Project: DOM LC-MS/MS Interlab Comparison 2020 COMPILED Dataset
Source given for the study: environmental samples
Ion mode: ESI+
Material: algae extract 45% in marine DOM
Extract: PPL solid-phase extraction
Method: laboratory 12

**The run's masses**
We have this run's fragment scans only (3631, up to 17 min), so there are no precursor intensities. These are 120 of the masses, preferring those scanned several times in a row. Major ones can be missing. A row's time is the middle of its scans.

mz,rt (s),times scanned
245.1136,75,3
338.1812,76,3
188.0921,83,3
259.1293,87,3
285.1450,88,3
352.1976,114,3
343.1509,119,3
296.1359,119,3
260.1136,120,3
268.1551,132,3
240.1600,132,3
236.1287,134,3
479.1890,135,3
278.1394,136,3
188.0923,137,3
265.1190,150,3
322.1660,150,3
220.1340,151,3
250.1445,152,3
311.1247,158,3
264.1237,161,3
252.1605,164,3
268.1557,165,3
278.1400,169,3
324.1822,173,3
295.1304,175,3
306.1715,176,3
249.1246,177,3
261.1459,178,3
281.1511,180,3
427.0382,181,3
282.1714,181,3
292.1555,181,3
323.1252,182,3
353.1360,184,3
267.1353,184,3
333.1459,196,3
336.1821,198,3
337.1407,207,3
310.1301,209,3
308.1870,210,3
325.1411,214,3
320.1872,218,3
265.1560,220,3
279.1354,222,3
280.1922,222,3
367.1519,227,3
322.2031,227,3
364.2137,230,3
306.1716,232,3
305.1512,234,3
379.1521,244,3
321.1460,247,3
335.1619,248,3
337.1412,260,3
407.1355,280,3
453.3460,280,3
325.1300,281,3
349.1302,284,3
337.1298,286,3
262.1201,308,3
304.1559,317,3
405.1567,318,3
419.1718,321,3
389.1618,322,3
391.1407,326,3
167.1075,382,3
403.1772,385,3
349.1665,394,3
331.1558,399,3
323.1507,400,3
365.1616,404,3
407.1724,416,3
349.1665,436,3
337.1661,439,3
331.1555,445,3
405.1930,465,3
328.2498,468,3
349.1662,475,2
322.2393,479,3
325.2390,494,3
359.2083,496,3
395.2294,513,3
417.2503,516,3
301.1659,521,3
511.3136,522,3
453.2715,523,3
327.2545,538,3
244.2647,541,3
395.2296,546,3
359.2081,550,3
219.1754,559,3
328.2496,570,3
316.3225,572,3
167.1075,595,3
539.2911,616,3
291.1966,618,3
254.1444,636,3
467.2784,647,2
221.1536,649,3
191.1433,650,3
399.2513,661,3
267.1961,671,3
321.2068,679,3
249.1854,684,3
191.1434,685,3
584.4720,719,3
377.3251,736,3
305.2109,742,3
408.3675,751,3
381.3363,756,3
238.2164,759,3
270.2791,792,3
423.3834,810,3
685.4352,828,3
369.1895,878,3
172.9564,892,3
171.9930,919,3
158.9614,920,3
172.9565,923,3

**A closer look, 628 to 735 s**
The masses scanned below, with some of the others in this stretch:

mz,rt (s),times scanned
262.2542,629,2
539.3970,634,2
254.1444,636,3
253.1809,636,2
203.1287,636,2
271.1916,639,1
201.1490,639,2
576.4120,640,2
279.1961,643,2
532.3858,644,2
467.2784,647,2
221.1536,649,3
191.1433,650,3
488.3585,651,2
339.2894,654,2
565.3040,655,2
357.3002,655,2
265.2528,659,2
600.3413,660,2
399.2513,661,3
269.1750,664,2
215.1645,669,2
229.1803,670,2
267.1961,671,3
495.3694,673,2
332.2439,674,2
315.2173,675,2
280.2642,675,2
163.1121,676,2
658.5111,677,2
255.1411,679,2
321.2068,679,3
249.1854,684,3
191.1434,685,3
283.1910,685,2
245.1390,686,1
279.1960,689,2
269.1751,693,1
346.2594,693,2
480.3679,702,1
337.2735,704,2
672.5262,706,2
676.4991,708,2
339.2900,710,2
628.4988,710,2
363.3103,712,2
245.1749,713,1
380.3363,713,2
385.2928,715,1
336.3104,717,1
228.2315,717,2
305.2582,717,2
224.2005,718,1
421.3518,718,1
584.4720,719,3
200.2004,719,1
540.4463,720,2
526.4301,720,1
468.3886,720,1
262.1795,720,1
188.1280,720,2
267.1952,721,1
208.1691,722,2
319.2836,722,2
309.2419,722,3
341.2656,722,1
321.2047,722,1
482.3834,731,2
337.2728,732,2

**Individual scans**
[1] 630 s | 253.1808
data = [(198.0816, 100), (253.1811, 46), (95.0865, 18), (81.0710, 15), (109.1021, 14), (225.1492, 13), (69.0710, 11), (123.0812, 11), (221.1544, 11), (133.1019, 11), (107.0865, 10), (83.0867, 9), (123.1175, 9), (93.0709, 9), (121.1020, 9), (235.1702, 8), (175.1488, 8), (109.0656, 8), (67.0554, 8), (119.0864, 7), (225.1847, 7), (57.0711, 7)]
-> Composition C15H25O3+; not identified further.
Assigned peaks:
57.0711 C4H9+
67.0554 C5H7+
69.0710 C5H9+
81.0710 C6H9+
83.0867 C6H11+
93.0709 C7H9+
95.0865 C7H11+
107.0865 C8H11+
109.0656 C7H9O+
109.1021 C8H13+
119.0864 C9H11+
123.1175 C9H15+
175.1488 C13H19+ (C2H6O3 lost)
221.1544 C14H21O2+ (CH4O lost)
225.1492 C13H21O3+ (C2H4 lost)
235.1702 C15H23O2+ (H2O lost)
253.1811 C15H25O3+ (precursor)

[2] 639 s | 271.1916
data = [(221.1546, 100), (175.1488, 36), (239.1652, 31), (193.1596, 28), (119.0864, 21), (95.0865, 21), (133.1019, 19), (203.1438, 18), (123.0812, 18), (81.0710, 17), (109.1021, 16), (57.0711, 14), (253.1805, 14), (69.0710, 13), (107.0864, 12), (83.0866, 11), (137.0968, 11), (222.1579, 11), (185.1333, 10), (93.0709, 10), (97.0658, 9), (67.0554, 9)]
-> A weak lead: FA 14:2;O2 methyl ester, C15H26O4, [M+H]+.
Assigned peaks:
57.0711 C4H9+
67.0554 C5H7+
69.0710 C5H9+
81.0710 C6H9+
83.0866 C6H11+
93.0709 C7H9+
95.0865 C7H11+
97.0658 C6H9O+
107.0864 C8H11+
109.1021 C8H13+
119.0864 C9H11+
137.0968 C9H13O+
175.1488 C13H19+
185.1333 C14H17+
193.1596 C13H21O+ (C2H6O3 lost)
203.1438 C14H19O+
221.1546 C14H21O2+
239.1652 C14H23O3+ (CH4O lost)
253.1805 C15H25O3+ (H2O lost)

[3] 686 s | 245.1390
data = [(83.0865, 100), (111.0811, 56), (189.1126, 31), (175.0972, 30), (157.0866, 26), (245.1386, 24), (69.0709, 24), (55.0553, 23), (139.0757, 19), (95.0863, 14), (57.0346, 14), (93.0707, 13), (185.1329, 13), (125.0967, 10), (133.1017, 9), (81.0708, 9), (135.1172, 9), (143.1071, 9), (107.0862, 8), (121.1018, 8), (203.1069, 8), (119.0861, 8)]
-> C12H21O5+; most likely C12H20O5 as [M+H]+. No structure assigned.
Assigned peaks:
55.0553 C4H7+
57.0346 C3H5O+
69.0709 C5H9+
81.0708 C6H9+
83.0865 C6H11+
93.0707 C7H9+
95.0863 C7H11+
107.0862 C8H11+
111.0811 C7H11O+
119.0861 C9H11+
125.0967 C8H13O+
135.1172 C10H15+
139.0757 C8H11O2+
143.1071 C8H15O2+
157.0866 C8H13O3+ (C4H8O2 lost)
175.0972 C8H15O4+ (C4H6O lost)
189.1126 C9H17O4+ (C3H4O lost)
245.1386 C12H21O5+ (precursor)

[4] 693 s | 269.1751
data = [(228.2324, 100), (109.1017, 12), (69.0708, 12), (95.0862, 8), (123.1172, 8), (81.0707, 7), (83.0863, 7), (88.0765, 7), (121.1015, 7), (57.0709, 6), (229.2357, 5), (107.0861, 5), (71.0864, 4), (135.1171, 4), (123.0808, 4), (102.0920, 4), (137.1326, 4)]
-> Best ion formula, uncertain: C15H25O4+. Some main peaks are unassigned, so the spectrum may be mixed.

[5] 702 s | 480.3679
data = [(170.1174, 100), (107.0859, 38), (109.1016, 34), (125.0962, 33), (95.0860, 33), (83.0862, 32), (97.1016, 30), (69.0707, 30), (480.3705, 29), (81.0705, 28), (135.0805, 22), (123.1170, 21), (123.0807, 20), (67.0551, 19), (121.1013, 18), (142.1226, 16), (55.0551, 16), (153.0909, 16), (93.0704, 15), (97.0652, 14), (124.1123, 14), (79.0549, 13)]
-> Composition C28H50NO5+; not identified further.
Assigned peaks:
55.0551 C4H7+
67.0551 C5H7+
69.0707 C5H9+
79.0549 C6H7+
81.0705 C6H9+
83.0862 C6H11+
93.0704 C7H9+
95.0860 C7H11+
97.0652 C6H9O+
97.1016 C7H13+
107.0859 C8H11+
109.1016 C8H13+
123.1170 C9H15+
124.1123 C8H14N+
125.0962 C8H13O+
142.1226 C8H16NO+
480.3705 C28H50NO5+ (precursor)

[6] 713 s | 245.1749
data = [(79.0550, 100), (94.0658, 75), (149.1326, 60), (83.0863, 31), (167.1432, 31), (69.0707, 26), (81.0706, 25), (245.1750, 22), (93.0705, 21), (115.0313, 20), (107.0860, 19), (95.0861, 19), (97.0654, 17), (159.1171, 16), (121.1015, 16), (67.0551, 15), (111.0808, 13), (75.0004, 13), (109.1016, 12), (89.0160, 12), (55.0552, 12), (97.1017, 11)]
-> Best ion formula, uncertain: C13H25O4+. Possibly formed in the source.
Assigned peaks:
55.0552 C4H7+
67.0551 C5H7+
69.0707 C5H9+
79.0550 C6H7+
81.0706 C6H9+
83.0863 C6H11+
93.0705 C7H9+
95.0861 C7H11+
97.0654 C6H9O+
97.1017 C7H13+
107.0860 C8H11+
109.1016 C8H13+
111.0808 C7H11O+
149.1326 C11H17+
159.1171 C12H15+
167.1432 C11H19O+ (C2H6O3 lost)
245.1750 C13H25O4+ (precursor)

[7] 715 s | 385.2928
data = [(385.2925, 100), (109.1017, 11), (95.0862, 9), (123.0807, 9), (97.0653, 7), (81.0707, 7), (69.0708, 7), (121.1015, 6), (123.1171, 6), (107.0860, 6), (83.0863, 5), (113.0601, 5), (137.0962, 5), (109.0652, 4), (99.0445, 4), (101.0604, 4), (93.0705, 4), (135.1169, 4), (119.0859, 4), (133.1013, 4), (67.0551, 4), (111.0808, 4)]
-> C20H42NaO5+; most likely C20H42O5 as [M+Na]+. No structure assigned. Another ion of the same compound would help confirm this.
Assigned peaks:
67.0551 C5H7+
69.0708 C5H9+
81.0707 C6H9+
83.0863 C6H11+
93.0705 C7H9+
95.0862 C7H11+
97.0653 C6H9O+
99.0445 C5H7O2+
101.0604 C5H9O2+
107.0860 C8H11+
109.0652 C7H9O+
109.1017 C8H13+
111.0808 C7H11O+
113.0601 C6H9O2+
119.0859 C9H11+
123.1171 C9H15+
135.1169 C10H15+
137.0962 C9H13O+
385.2925 C20H42NaO5+ (precursor)

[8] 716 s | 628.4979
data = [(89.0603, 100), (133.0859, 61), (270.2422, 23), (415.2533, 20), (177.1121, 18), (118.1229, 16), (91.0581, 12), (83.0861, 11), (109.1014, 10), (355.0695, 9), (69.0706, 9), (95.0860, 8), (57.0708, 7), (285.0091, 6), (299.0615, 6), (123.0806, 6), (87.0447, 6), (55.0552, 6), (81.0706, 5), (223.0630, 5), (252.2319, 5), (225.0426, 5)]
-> C32H70NO10+; most likely C32H66O10 as [M+NH4]+. No structure assigned. This scan alone may not settle the call.
Assigned peaks:
55.0552 C4H7+
57.0708 C4H9+
69.0706 C5H9+
81.0706 C6H9+
83.0861 C6H11+
87.0447 C4H7O2+
89.0603 C4H9O2+
95.0860 C7H11+
109.1014 C8H13+

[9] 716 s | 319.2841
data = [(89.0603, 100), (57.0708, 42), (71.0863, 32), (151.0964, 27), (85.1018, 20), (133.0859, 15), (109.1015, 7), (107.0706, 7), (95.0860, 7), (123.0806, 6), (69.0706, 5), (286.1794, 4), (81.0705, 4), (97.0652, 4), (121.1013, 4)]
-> [M+H]+ of C18H38O4. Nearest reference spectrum Triethylene Glycol Monododecyl Ether, CCCCCCCCCCCCOCCOCCOCCO; the fit is partial, so an isomer is as likely. Branching and double-bond position are not determined by this spectrum.
Assigned peaks:
57.0708 C4H9+
71.0863 C5H11+
85.1018 C6H13+
107.0706 C4H11O3+
151.0964 C6H15O4+

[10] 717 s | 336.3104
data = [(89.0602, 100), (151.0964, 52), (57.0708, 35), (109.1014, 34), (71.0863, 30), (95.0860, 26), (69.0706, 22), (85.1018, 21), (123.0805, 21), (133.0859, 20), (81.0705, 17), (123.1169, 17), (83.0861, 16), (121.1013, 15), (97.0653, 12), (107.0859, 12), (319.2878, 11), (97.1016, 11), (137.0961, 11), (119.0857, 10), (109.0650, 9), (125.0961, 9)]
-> Elutes with scan 9, and together they fit one molecule, C18H38O4, as [M+H]+ there and [M+NH4]+ here. [M+NH4]+ of C18H38O4; probably Triethylene Glycol Monododecyl Ether, CCCCCCCCCCCCOCCOCCOCCO or a near isomer.
Possible structures for C18H38O4 [M+NH4]+ (probability):
Triethylene Glycol Monododecyl Ether, CCCCCCCCCCCCOCCOCCOCCO 0.47
none of these 0.53
Assigned peaks:
57.0708 C4H9+
69.0706 C5H9+
71.0863 C5H11+
81.0705 C6H9+
83.0861 C6H11+
85.1018 C6H13+
95.0860 C7H11+
97.0653 C6H9O+
97.1016 C7H13+
107.0859 C8H11+
109.0650 C7H9O+
109.1014 C8H13+
119.0857 C9H11+
123.1169 C9H15+
125.0961 C8H13O+
137.0961 C9H13O+
319.2878 C18H39O4+ (NH3 lost)

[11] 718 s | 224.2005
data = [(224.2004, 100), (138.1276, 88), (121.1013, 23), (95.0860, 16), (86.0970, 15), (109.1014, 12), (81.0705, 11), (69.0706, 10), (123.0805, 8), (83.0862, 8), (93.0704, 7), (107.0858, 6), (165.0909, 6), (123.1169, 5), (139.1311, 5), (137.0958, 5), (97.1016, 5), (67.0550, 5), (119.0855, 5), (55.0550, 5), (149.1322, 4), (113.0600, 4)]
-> Small ions: 123.1169 C9H15+, 109.1014 C8H13+, 107.0858 C8H11+, 97.1016 C7H13+, 95.0860 C7H11+, 93.0704 C7H9+, 86.0970 C5H12N+, 83.0862 C6H11+, 81.0705 C6H9+, 69.0706 C5H9+, 67.0550 C5H7+, 55.0550 C4H7+. Ranked ion formulas (unconfirmed): C14H26NO+ 0.42. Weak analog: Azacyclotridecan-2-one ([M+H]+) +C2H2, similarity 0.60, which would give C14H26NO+.

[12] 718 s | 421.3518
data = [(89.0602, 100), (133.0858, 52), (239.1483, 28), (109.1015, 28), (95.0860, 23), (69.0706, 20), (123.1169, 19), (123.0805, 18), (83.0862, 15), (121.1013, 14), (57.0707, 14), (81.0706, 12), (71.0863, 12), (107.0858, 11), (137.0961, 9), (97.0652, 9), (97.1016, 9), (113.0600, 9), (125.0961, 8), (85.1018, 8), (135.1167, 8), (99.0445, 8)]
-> Small ions: 135.1167 C10H15+, 123.1169 C9H15+, 109.1015 C8H13+, 107.0858 C8H11+, 97.1016 C7H13+, 95.0860 C7H11+, 89.0602 C4H9O2+, 85.1018 C6H13+, 83.0862 C6H11+, 81.0706 C6H9+, 71.0863 C5H11+, 69.0706 C5H9+, 57.0707 C4H9+. Ranked ion formulas (unconfirmed): C23H49O6+ 0.14.

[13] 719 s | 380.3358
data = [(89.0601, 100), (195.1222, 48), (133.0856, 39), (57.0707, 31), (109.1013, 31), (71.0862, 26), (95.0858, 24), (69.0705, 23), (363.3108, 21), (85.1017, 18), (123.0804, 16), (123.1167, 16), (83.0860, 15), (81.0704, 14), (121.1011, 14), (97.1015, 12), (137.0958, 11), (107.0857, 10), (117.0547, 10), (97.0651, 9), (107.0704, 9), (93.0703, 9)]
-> Elutes with scan 7, and together they fit one molecule, C20H42O5, as [M+Na]+ there and [M+NH4]+ here. From this scan alone: Neutral losses: NH3 to 363.3108. Small ions: 123.1167 C9H15+, 117.0547 C5H9O3+, 109.1013 C8H13+, 107.0857 C8H11+, 107.0704 C4H11O3+, 97.1015 C7H13+, 95.0858 C7H11+, 93.0703 C7H9+, 89.0601 C4H9O2+, 85.1017 C6H13+, 83.0860 C6H11+, 81.0704 C6H9+, 71.0862 C5H11+, 69.0705 C5H9+, 57.0707 C4H9+.

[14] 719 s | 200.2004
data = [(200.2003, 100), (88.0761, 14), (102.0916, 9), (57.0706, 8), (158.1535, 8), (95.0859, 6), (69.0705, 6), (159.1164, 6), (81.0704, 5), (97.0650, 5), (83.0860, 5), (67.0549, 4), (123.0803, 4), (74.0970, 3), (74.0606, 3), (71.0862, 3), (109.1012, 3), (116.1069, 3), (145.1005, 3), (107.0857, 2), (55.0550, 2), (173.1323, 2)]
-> Neutral losses: C3H6 to 158.1535. Small ions: 88.0761 C4H10NO+, 83.0860 C6H11+, 74.0970 C4H12N+, 74.0606 C3H8NO+, 71.0862 C5H11+, 69.0705 C5H9+, 57.0706 C4H9+, 55.0550 C4H7+.

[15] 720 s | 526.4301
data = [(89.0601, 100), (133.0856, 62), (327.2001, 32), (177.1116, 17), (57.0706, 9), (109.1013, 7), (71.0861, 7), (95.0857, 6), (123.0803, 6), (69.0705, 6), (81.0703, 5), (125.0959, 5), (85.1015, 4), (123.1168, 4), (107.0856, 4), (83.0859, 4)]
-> C27H60NO8+; most likely C27H56O8 as [M+NH4]+. No structure assigned.

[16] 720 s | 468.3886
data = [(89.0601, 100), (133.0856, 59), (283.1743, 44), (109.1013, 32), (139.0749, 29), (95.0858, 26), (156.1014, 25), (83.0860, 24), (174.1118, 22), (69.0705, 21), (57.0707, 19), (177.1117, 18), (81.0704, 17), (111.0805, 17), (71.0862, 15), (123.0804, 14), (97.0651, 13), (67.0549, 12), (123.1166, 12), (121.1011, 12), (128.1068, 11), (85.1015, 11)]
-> Best ion formula, uncertain: C24H54NO7+. This scan alone may not settle the call.
Possible structures for C24H50O7 [M+NH4]+ (probability):
Hexaethylene glycol monododecyl ether, CCCCCCCCCCCCOCCOCCOCCOCCOCCOCCO 0.33
none of these 0.67
Assigned peaks:
57.0707 C4H9+
67.0549 C5H7+
69.0705 C5H9+
71.0862 C5H11+
81.0704 C6H9+
83.0860 C6H11+
85.1015 C6H13+
95.0858 C7H11+
97.0651 C6H9O+
109.1013 C8H13+
111.0805 C7H11O+
123.1166 C9H15+

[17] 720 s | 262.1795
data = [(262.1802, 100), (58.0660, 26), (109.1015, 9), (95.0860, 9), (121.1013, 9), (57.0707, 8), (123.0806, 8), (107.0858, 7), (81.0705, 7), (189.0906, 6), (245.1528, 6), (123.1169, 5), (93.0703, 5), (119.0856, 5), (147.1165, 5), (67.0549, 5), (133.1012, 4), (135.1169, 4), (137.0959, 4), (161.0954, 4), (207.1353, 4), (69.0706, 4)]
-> Composition C16H24NO2+; not identified further. This scan alone may not settle the call.
Assigned peaks:
57.0707 C4H9+
58.0660 C3H8N+
67.0549 C5H7+
69.0706 C5H9+
81.0705 C6H9+
93.0703 C7H9+
95.0860 C7H11+
107.0858 C8H11+
109.1015 C8H13+
119.0856 C9H11+
123.1169 C9H15+
135.1169 C10H15+
137.0959 C9H13O+
262.1802 C16H24NO2+ (precursor)

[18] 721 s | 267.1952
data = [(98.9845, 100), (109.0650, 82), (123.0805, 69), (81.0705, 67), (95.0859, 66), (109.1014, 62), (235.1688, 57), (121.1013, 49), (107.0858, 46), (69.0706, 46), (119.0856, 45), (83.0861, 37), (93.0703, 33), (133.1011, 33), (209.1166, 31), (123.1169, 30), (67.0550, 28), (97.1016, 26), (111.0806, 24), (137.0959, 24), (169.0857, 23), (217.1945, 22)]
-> Composition C16H27O3+; not identified further.
Assigned peaks:
67.0550 C5H7+
69.0706 C5H9+
81.0705 C6H9+
83.0861 C6H11+
93.0703 C7H9+
95.0859 C7H11+
97.1016 C7H13+
107.0858 C8H11+
109.0650 C7H9O+
109.1014 C8H13+
111.0806 C7H11O+
119.0856 C9H11+
123.1169 C9H15+
137.0959 C9H13O+

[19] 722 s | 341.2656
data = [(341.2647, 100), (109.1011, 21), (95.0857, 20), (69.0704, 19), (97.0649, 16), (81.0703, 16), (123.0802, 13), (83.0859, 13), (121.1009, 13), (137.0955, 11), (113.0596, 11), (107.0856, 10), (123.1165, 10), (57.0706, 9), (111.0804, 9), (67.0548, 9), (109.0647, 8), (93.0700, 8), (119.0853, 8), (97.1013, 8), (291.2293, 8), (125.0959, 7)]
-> Elutes with scan 9, and the two masses fit one molecule, C18H38O4, as [M+H]+ there and [M+Na]+ here. From this scan alone: Small ions: 109.1011 C8H13+, 107.0856 C8H11+, 97.1013 C7H13+, 95.0857 C7H11+, 93.0700 C7H9+, 83.0859 C6H11+, 81.0703 C6H9+, 69.0704 C5H9+, 67.0548 C5H7+, 57.0706 C4H9+.

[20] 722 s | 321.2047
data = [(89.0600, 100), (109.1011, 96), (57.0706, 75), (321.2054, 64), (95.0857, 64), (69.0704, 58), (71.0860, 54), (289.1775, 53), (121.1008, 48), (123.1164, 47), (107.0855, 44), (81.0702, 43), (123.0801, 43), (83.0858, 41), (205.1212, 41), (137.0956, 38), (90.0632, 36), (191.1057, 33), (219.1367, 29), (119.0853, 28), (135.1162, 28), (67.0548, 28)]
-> Best ion formula, uncertain: C17H30NaO4+.
Assigned peaks:
57.0706 C4H9+
67.0548 C5H7+
69.0704 C5H9+
71.0860 C5H11+
81.0702 C6H9+
83.0858 C6H11+
95.0857 C7H11+
107.0855 C8H11+
109.1011 C8H13+
119.0853 C9H11+
191.1057 C10H16NaO2+
205.1212 C11H18NaO2+
219.1367 C12H20NaO2+
289.1775 C16H26NaO3+ (CH4O lost)
321.2054 C17H30NaO4+ (precursor)

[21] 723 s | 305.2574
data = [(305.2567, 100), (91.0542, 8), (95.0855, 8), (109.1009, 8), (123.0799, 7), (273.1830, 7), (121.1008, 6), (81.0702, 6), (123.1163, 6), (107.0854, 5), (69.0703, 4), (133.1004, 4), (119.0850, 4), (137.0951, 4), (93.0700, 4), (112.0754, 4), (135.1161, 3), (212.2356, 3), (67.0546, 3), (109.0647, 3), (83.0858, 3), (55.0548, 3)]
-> Small ions: 109.1009 C8H13+, 107.0854 C8H11+, 95.0855 C7H11+, 93.0700 C7H9+, 91.0542 C7H7+, 83.0858 C6H11+, 81.0702 C6H9+, 69.0703 C5H9+, 67.0546 C5H7+, 55.0548 C4H7+.

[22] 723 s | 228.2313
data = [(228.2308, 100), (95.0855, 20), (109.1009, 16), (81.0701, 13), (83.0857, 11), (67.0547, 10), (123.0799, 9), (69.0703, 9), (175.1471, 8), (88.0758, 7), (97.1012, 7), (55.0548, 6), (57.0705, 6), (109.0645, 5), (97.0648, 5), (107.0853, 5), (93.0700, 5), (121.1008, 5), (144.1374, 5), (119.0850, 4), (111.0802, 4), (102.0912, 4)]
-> Small ions: 97.1012 C7H13+, 88.0758 C4H10NO+, 83.0857 C6H11+, 69.0703 C5H9+, 57.0705 C4H9+, 55.0548 C4H7+.

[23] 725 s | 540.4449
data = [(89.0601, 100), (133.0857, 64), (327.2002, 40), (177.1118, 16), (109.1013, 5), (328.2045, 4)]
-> Small ions: 109.1013 C8H13+, 89.0601 C4H9O2+.

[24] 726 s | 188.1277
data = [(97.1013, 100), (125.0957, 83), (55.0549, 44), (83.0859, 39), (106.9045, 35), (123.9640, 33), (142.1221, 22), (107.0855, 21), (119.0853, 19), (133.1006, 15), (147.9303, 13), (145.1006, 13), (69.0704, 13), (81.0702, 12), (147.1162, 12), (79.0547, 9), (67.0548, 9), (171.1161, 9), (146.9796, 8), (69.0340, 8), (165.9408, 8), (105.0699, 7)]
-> C9H18NO3+; most likely C9H14O3 as [M+NH4]+. No structure assigned.

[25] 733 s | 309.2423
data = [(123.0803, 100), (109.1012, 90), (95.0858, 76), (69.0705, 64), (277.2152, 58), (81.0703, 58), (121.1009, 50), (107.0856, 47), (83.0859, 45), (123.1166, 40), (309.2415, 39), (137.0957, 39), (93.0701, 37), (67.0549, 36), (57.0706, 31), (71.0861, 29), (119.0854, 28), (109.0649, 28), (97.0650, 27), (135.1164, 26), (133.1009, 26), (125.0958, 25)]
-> C19H33O3+; most likely C19H32O3 as [M+H]+. No structure assigned.
Assigned peaks:
57.0706 C4H9+
67.0549 C5H7+
69.0705 C5H9+
71.0861 C5H11+
81.0703 C6H9+
83.0859 C6H11+
93.0701 C7H9+
95.0858 C7H11+
97.0650 C6H9O+
107.0856 C8H11+
109.0649 C7H9O+
109.1012 C8H13+
119.0854 C9H11+
123.1166 C9H15+
309.2415 C19H33O3+ (precursor)

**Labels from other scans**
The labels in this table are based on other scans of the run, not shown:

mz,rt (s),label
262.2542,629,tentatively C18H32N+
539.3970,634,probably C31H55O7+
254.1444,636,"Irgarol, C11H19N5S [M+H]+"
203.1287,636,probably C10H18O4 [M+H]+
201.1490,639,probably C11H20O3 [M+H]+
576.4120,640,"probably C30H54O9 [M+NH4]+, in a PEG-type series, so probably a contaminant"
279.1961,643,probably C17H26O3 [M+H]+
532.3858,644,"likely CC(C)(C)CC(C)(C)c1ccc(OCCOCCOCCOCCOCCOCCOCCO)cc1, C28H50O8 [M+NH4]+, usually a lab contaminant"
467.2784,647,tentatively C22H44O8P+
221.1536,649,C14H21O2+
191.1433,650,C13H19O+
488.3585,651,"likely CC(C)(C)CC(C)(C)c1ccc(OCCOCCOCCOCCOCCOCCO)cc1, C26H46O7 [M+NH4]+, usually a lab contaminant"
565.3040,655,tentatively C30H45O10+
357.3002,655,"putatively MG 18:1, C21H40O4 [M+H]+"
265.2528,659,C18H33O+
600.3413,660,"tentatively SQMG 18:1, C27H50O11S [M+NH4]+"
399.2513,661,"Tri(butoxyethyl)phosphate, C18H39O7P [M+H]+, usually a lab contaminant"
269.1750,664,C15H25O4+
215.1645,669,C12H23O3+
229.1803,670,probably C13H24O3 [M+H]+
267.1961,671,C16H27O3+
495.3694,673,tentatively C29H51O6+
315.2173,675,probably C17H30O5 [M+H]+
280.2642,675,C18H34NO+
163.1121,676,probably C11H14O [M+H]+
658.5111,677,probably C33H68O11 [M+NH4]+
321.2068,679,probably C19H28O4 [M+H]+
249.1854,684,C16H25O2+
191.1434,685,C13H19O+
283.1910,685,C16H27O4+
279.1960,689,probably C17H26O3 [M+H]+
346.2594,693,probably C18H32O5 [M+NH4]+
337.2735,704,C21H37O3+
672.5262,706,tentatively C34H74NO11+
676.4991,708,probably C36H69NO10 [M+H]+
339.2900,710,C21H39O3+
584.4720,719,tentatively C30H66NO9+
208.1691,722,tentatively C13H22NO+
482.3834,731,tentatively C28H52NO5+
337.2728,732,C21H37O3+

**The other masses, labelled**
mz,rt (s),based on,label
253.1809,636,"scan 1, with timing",probably [M+H-H2O]+ of the molecule that gives 271.1916 (tentatively FA 14:2;O2 methyl ester)
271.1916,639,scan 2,"tentatively FA 14:2;O2 methyl ester, C15H26O4 [M+H]+"
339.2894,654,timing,probably [M+H-H2O]+ of the molecule that gives 357.3002 (putatively MG 18:1)
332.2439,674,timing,probably [M+NH4]+ of the molecule that gives 315.2173 (C17H30O5)
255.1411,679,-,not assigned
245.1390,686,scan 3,probably C12H20O5 [M+H]+
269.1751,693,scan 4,tentatively C15H25O4+ (the spectrum may be mixed)
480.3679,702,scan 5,C28H50NO5+
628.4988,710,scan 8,probably C32H66O10 [M+NH4]+
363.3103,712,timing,probably [M+H]+ of the molecule that gives 385.2928 (C20H42O5)
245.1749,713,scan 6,tentatively C13H25O4+
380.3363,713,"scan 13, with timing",probably [M+NH4]+ of the molecule that gives 385.2928 (C20H42O5)
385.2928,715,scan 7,probably C20H42O5 [M+Na]+
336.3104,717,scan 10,"likely Triethylene Glycol Monododecyl Ether or an isomer, C18H38O4 [M+NH4]+, usually a lab contaminant"
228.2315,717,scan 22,not assigned
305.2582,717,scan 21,not assigned
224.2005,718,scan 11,not assigned
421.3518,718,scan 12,not assigned
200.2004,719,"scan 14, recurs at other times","not assigned (perhaps background, or a peak's tail)"
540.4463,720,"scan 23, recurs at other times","not assigned (perhaps background, or a peak's tail)"
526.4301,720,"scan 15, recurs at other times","probably C27H56O8 [M+NH4]+ (perhaps background, or a peak's tail)"
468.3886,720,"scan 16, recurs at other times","tentatively C24H54NO7+ (perhaps background, or a peak's tail)"
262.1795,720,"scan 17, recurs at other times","probably C16H24NO2+ (perhaps background, or a peak's tail)"
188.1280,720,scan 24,probably C9H14O3 [M+NH4]+
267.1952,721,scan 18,C16H27O3+
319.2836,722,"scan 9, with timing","probably [M+H]+ of the molecule that gives 336.3104 (likely Triethylene Glycol Monododecyl Ether or an isomer), usually a lab contaminant"
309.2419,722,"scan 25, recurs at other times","probably C19H32O3 [M+H]+ (perhaps background, or a peak's tail)"
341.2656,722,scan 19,not assigned
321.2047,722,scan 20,tentatively C17H30NaO4+

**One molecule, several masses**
- At 639 s, 2 masses probably come from one molecule, tentatively FA 14:2;O2 methyl ester (C15H26O4): 271.1916 [M+H]+ and 253.1809 [M+H-H2O]+.
- At 655 s, 2 masses probably come from one molecule, putatively MG 18:1 (C21H40O4): 357.3002 [M+H]+ and 339.2894 [M+H-H2O]+.
- At 675 s, 2 masses probably come from one molecule, C17H30O5: 315.2173 [M+H]+ and 332.2439 [M+NH4]+.
- At 715 s, 3 masses probably come from one molecule, C20H42O5: 385.2928 [M+Na]+, 363.3103 [M+H]+ and 380.3363 [M+NH4]+.
- At 717 s, 2 masses probably come from one molecule, likely Triethylene Glycol Monododecyl Ether or an isomer (C18H38O4), usually a lab contaminant: 336.3104 [M+NH4]+ and 319.2836 [M+H]+.